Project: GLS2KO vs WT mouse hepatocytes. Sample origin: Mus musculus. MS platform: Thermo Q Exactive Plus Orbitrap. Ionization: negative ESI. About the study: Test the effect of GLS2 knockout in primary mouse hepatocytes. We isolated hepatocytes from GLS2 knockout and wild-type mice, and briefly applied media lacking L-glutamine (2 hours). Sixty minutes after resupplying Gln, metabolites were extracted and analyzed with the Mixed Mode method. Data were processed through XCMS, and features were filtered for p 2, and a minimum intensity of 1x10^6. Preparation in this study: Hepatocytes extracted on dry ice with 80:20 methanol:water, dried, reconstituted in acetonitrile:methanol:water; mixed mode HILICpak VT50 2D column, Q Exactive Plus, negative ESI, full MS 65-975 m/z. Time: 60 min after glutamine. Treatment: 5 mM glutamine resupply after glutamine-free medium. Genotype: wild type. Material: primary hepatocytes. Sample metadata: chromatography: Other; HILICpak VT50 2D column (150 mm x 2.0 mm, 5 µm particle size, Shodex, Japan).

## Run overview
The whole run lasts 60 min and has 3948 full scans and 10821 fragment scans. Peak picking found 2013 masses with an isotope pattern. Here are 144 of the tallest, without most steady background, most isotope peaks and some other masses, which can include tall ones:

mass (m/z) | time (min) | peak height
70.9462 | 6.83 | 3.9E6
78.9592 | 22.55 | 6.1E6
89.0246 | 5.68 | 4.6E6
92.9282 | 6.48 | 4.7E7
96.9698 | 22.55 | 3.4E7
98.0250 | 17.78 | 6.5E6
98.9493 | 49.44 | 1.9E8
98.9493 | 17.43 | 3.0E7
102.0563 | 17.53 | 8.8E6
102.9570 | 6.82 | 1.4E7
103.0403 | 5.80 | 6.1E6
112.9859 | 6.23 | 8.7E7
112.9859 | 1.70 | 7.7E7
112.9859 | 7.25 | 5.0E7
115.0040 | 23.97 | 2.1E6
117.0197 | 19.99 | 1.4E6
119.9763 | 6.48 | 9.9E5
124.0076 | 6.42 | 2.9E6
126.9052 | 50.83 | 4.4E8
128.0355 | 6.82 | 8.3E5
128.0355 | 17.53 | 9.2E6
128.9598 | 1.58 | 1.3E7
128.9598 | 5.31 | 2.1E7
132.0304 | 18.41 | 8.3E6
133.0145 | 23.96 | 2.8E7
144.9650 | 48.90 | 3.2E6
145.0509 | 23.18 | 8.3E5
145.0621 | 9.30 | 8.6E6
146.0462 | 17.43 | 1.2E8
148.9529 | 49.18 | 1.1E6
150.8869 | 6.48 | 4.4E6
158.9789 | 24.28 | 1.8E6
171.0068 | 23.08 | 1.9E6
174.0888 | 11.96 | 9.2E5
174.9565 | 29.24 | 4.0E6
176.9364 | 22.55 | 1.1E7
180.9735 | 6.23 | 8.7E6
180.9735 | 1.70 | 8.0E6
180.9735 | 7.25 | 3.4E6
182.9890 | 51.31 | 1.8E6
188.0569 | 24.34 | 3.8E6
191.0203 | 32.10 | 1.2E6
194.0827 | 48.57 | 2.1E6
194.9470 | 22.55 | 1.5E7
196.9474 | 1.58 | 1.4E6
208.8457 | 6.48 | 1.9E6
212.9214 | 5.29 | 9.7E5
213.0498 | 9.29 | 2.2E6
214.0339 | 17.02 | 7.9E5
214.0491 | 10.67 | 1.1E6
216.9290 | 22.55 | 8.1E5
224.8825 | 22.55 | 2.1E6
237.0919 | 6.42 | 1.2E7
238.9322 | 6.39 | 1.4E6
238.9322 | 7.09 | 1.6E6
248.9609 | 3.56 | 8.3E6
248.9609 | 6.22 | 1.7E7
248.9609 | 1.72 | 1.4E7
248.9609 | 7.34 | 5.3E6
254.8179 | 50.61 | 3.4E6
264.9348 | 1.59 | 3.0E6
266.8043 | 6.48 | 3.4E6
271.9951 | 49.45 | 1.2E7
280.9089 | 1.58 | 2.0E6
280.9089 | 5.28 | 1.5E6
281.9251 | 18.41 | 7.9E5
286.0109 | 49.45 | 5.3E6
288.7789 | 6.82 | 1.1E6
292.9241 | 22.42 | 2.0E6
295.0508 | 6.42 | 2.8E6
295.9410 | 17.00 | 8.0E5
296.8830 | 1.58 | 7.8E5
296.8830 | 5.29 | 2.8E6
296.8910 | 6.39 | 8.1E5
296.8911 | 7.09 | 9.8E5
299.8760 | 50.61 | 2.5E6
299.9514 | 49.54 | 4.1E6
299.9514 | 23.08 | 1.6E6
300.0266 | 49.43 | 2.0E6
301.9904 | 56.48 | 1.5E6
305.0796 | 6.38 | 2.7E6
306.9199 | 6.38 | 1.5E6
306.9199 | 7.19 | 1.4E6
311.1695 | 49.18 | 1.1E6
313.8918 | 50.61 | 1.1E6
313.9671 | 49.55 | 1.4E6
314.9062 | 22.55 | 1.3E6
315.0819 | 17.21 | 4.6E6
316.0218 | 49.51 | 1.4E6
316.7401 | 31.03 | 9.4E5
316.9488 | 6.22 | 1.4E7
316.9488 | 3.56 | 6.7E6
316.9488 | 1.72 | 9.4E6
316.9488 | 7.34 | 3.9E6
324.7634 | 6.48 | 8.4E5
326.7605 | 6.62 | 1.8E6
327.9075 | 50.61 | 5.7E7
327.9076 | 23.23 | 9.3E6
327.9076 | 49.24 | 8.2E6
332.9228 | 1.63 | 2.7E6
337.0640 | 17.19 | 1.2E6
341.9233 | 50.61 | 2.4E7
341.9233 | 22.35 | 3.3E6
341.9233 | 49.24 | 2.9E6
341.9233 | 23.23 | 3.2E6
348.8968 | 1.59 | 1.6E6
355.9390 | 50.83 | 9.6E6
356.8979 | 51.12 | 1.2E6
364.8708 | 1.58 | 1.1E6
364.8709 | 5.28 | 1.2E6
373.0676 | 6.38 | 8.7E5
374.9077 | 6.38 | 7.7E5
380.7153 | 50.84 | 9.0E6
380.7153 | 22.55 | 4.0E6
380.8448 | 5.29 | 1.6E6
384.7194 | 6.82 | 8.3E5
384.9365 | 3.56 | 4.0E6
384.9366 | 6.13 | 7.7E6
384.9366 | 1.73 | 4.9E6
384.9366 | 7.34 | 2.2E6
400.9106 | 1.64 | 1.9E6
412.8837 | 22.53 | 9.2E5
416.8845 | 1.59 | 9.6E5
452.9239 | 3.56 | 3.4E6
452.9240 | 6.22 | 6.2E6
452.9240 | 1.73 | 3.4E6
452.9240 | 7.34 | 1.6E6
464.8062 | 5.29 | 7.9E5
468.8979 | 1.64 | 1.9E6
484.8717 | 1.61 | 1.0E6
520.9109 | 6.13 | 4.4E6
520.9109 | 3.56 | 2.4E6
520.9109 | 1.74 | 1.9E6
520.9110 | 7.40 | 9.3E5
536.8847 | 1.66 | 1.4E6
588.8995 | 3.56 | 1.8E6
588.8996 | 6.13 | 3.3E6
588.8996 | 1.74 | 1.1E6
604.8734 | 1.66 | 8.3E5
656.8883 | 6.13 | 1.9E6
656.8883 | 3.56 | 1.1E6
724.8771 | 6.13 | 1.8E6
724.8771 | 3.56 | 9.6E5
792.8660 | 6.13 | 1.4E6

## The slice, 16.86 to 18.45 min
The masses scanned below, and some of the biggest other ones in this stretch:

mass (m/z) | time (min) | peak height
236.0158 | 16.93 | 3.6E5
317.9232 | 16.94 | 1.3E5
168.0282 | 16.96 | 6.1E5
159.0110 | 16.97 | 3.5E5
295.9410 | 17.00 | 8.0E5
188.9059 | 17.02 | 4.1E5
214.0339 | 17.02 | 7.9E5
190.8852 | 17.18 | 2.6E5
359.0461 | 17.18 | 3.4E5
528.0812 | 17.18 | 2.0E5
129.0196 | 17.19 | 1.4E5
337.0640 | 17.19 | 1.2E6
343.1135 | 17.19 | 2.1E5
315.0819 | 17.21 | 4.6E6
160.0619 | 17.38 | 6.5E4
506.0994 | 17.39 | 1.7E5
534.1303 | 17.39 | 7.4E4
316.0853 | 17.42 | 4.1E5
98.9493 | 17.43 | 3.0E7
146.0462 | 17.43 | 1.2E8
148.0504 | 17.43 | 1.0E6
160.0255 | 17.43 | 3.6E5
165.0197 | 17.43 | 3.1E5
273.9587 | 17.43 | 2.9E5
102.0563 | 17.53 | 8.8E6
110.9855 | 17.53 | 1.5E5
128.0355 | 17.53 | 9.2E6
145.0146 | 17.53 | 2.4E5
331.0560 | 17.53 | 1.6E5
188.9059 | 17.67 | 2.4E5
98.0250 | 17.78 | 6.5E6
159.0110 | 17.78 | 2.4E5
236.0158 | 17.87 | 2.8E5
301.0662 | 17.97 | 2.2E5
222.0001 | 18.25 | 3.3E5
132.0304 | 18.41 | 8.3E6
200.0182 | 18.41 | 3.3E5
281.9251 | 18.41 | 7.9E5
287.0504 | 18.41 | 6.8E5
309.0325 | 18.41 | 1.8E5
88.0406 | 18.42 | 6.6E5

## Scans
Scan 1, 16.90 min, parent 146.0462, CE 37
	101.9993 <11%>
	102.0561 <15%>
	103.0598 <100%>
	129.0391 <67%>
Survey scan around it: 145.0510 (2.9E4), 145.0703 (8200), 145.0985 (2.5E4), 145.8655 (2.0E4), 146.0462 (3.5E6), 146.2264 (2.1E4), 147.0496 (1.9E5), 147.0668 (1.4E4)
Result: Composition C5H8NO4-; not identified further. This scan alone may not settle the call. Some main peaks are unassigned, so the spectrum may be mixed.

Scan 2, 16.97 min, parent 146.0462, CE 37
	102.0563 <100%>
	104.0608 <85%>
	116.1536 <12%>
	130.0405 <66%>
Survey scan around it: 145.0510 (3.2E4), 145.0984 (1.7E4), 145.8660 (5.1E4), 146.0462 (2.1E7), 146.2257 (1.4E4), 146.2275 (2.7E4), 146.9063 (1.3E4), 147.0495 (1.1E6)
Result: Likely glutamic acid, NC(CCC(=O)O)C(=O)O (C5H9NO4, [M-H]-). Some main peaks are unassigned, so the spectrum may be mixed.

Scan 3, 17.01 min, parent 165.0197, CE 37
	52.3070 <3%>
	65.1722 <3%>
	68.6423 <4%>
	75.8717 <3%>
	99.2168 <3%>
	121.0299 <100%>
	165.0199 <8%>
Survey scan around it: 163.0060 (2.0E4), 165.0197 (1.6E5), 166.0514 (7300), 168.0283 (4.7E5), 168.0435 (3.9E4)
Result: Ion C8H5O4-, likely [M-H]- of C8H6O4; structure open. Estimated probability 0.96.

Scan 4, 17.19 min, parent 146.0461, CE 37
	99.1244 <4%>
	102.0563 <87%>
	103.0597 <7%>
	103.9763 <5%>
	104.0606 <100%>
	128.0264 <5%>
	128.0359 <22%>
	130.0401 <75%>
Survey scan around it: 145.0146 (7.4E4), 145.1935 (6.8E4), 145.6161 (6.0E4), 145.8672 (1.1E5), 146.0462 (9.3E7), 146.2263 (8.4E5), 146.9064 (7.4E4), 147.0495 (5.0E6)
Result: Composition C5H8NO4-; not identified further. Some main peaks are unassigned, so the spectrum may be mixed.

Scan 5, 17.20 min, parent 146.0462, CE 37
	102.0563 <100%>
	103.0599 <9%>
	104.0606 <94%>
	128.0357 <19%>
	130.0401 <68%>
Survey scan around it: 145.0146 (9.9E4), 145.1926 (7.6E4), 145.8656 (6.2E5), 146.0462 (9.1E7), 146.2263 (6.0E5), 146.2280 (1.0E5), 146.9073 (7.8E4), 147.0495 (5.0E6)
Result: Likely glutamic acid, NC(CCC(=O)O)C(=O)O (C5H9NO4, [M-H]-). Some main peaks are unassigned, so the spectrum may be mixed.

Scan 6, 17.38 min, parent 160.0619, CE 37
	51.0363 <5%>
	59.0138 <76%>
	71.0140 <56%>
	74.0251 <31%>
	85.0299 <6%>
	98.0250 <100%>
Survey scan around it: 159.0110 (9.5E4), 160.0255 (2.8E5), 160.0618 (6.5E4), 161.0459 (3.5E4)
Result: Composition C6H10NO4-; not identified further. Estimated probability 1.00.
Chance of each structure for C6H11NO4 [M-H]-:
4-[acetyl(hydroxy)amino]butanoic acid, CC(=O)N(O)CCCC(=O)O, p=7%
N-acetyl-threonine, CC(=O)NC(C(=O)O)C(C)O, p=4%
something else, p=89%

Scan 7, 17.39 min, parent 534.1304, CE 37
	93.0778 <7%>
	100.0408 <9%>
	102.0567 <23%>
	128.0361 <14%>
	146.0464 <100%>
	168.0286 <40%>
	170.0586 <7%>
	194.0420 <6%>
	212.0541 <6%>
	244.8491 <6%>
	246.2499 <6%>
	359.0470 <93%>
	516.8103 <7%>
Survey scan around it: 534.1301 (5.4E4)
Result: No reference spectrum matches. Formula: undetermined.

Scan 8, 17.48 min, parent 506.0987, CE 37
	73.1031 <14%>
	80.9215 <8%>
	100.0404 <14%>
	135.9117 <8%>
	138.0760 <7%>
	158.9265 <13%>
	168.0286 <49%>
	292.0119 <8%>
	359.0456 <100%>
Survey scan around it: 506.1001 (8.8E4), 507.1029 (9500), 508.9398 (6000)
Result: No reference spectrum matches. Formula: undetermined.

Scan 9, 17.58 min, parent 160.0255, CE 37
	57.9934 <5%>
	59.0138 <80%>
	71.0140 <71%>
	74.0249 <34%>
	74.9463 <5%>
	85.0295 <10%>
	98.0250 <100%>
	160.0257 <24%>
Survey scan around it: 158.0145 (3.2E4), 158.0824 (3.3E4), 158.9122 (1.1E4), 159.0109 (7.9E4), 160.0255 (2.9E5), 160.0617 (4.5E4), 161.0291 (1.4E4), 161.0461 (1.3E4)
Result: Ion C5H6NO5-, likely [M-H]- of C5H7NO5; structure open. Estimated probability 0.97.
Chance of each structure for C5H7NO5 [M-H]-:
2-nitrosopentanedioic acid, O=NC(CCC(=O)O)C(=O)O, p=21%
something else, p=79%

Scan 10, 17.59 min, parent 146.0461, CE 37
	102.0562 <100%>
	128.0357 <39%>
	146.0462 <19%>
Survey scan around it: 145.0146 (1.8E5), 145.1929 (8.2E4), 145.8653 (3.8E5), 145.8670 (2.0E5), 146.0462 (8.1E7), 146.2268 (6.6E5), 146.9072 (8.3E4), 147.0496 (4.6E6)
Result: [M-H]- of C5H9NO4; best candidate, uncertain: glutamic acid, NC(CCC(=O)O)C(=O)O. Estimated probability 0.51. Likely class: Carboxylic acids and derivatives.
Chance of each structure for C5H9NO4 [M-H]-:
glutamic acid, NC(CCC(=O)O)C(=O)O, p=51%
something else, p=49%

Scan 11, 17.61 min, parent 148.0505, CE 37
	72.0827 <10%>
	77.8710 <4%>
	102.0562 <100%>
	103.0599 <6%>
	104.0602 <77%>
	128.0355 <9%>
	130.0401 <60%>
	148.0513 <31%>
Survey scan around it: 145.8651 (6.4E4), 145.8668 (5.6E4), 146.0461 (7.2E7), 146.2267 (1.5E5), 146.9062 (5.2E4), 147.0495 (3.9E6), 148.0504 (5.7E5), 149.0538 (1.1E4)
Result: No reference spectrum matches. Formula: undetermined. Precursor loses H2O to 130.0401, CO2 to 104.0602.

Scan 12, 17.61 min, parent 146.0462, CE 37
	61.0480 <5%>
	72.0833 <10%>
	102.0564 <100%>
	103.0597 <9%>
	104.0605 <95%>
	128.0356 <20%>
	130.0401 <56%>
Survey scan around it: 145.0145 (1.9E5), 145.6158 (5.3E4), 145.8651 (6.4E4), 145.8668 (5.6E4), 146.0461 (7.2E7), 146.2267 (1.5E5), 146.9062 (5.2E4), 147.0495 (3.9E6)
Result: Likely glutamic acid, NC(CCC(=O)O)C(=O)O (C5H9NO4, [M-H]-). Some main peaks are unassigned, so the spectrum may be mixed.

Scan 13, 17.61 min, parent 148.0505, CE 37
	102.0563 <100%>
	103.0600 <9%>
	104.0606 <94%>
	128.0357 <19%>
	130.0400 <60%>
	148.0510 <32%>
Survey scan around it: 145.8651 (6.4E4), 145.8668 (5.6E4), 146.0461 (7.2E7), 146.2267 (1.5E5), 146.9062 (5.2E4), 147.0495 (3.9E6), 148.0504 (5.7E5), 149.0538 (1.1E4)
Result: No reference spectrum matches. Formula: undetermined. Precursor loses H2O to 130.0400, CO2 to 104.0606.

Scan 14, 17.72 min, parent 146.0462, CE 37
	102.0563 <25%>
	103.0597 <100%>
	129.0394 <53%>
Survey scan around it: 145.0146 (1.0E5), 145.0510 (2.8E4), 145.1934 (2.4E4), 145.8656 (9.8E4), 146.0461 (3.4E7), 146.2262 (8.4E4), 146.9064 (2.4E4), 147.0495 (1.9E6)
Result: Composition C5H8NO4-; not identified further. Some main peaks are unassigned, so the spectrum may be mixed.

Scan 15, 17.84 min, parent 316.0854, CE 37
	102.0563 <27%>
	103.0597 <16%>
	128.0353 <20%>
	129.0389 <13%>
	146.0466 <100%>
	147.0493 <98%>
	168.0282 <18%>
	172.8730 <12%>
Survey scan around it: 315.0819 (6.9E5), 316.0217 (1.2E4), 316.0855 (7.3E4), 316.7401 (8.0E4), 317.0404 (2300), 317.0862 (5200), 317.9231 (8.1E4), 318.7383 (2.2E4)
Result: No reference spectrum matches. Tentative formulas, best first: C13H18NO6S-, score 0.18.

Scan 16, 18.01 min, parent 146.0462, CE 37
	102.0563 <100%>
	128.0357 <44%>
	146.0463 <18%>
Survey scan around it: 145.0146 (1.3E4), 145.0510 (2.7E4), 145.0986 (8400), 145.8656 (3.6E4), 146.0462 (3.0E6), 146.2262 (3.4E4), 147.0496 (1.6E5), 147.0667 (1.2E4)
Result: Composition C5H8NO4-; not identified further. This scan alone may not settle the call. Estimated probability 0.95.
Chance of each structure for C5H9NO4 [M-H]-:
glutamic acid, NC(CCC(=O)O)C(=O)O, p=29%
3-Aminopentanedioic acid, NC(CC(=O)O)CC(=O)O, p=3%
something else, p=68%

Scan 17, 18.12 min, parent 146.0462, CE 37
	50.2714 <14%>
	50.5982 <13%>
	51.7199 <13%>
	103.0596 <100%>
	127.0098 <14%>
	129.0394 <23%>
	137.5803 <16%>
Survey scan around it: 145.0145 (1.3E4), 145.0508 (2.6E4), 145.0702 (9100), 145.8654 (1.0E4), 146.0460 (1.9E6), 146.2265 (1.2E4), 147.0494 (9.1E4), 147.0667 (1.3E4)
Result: Composition C5H8NO4-; not identified further. Some main peaks are unassigned, so the spectrum may be mixed.

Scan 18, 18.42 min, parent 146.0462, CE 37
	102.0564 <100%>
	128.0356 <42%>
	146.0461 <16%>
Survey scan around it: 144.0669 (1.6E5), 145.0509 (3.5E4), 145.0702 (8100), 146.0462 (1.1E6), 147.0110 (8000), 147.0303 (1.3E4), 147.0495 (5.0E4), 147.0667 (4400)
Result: Ion C5H8NO4-, likely [M-H]- of C5H9NO4; structure open. Estimated probability 0.98.
Chance of each structure for C5H9NO4 [M-H]-:
glutamic acid, NC(CCC(=O)O)C(=O)O, p=16%
threo-beta-Methylaspartic acid, CC(C(=O)O)C(N)C(=O)O, p=5%
something else, p=79%

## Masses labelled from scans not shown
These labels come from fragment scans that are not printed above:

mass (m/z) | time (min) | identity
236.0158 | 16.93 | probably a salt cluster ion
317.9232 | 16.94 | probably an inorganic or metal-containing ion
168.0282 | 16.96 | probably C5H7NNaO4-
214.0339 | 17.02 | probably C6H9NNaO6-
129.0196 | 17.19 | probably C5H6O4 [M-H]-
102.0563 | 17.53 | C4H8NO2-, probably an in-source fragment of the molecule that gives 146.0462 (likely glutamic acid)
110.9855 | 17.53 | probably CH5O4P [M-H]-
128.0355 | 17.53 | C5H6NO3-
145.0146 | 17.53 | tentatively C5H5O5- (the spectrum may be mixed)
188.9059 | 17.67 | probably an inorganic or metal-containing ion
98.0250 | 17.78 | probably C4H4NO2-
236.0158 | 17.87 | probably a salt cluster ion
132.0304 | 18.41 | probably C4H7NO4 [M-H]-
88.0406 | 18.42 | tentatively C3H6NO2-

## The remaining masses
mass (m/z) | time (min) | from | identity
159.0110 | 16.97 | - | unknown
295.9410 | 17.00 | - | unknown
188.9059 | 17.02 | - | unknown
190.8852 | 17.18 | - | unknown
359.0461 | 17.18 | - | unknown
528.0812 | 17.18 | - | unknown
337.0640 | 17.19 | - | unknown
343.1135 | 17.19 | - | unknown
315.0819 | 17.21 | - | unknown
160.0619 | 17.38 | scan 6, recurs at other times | C6H10NO4- (perhaps background, or a peak's tail)
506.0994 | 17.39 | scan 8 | unknown
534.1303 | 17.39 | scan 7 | unknown
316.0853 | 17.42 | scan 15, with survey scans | probably an isotope peak of 315.0819
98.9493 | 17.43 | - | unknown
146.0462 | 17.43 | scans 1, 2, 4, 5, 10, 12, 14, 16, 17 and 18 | likely glutamic acid, C5H9NO4 [M-H]- (the spectrum may be mixed)
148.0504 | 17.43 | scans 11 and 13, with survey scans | probably an isotope peak of 146.0462
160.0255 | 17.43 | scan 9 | probably C5H7NO5 [M-H]-
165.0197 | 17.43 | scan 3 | probably C8H6O4 [M-H]-
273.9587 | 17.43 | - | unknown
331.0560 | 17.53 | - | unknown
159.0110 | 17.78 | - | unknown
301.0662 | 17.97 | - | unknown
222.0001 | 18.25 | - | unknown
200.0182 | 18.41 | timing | probably [M-H+HCOONa]- of the molecule that gives 132.0304 (C4H7NO4)
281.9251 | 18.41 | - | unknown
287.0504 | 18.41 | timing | probably [2M+Na-2H]- of the molecule that gives 132.0304 (C4H7NO4)
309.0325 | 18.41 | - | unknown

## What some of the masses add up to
- At 17.43 min, 2 masses probably come from one molecule, likely glutamic acid (C5H9NO4): 146.0462 [M-H]- and 102.0563 fragment.
- At 18.41 min, 3 masses probably come from one molecule, C4H7NO4: 132.0304 [M-H]-, 200.0182 [M-H+HCOONa]- and 287.0504 [2M+Na-2H]-.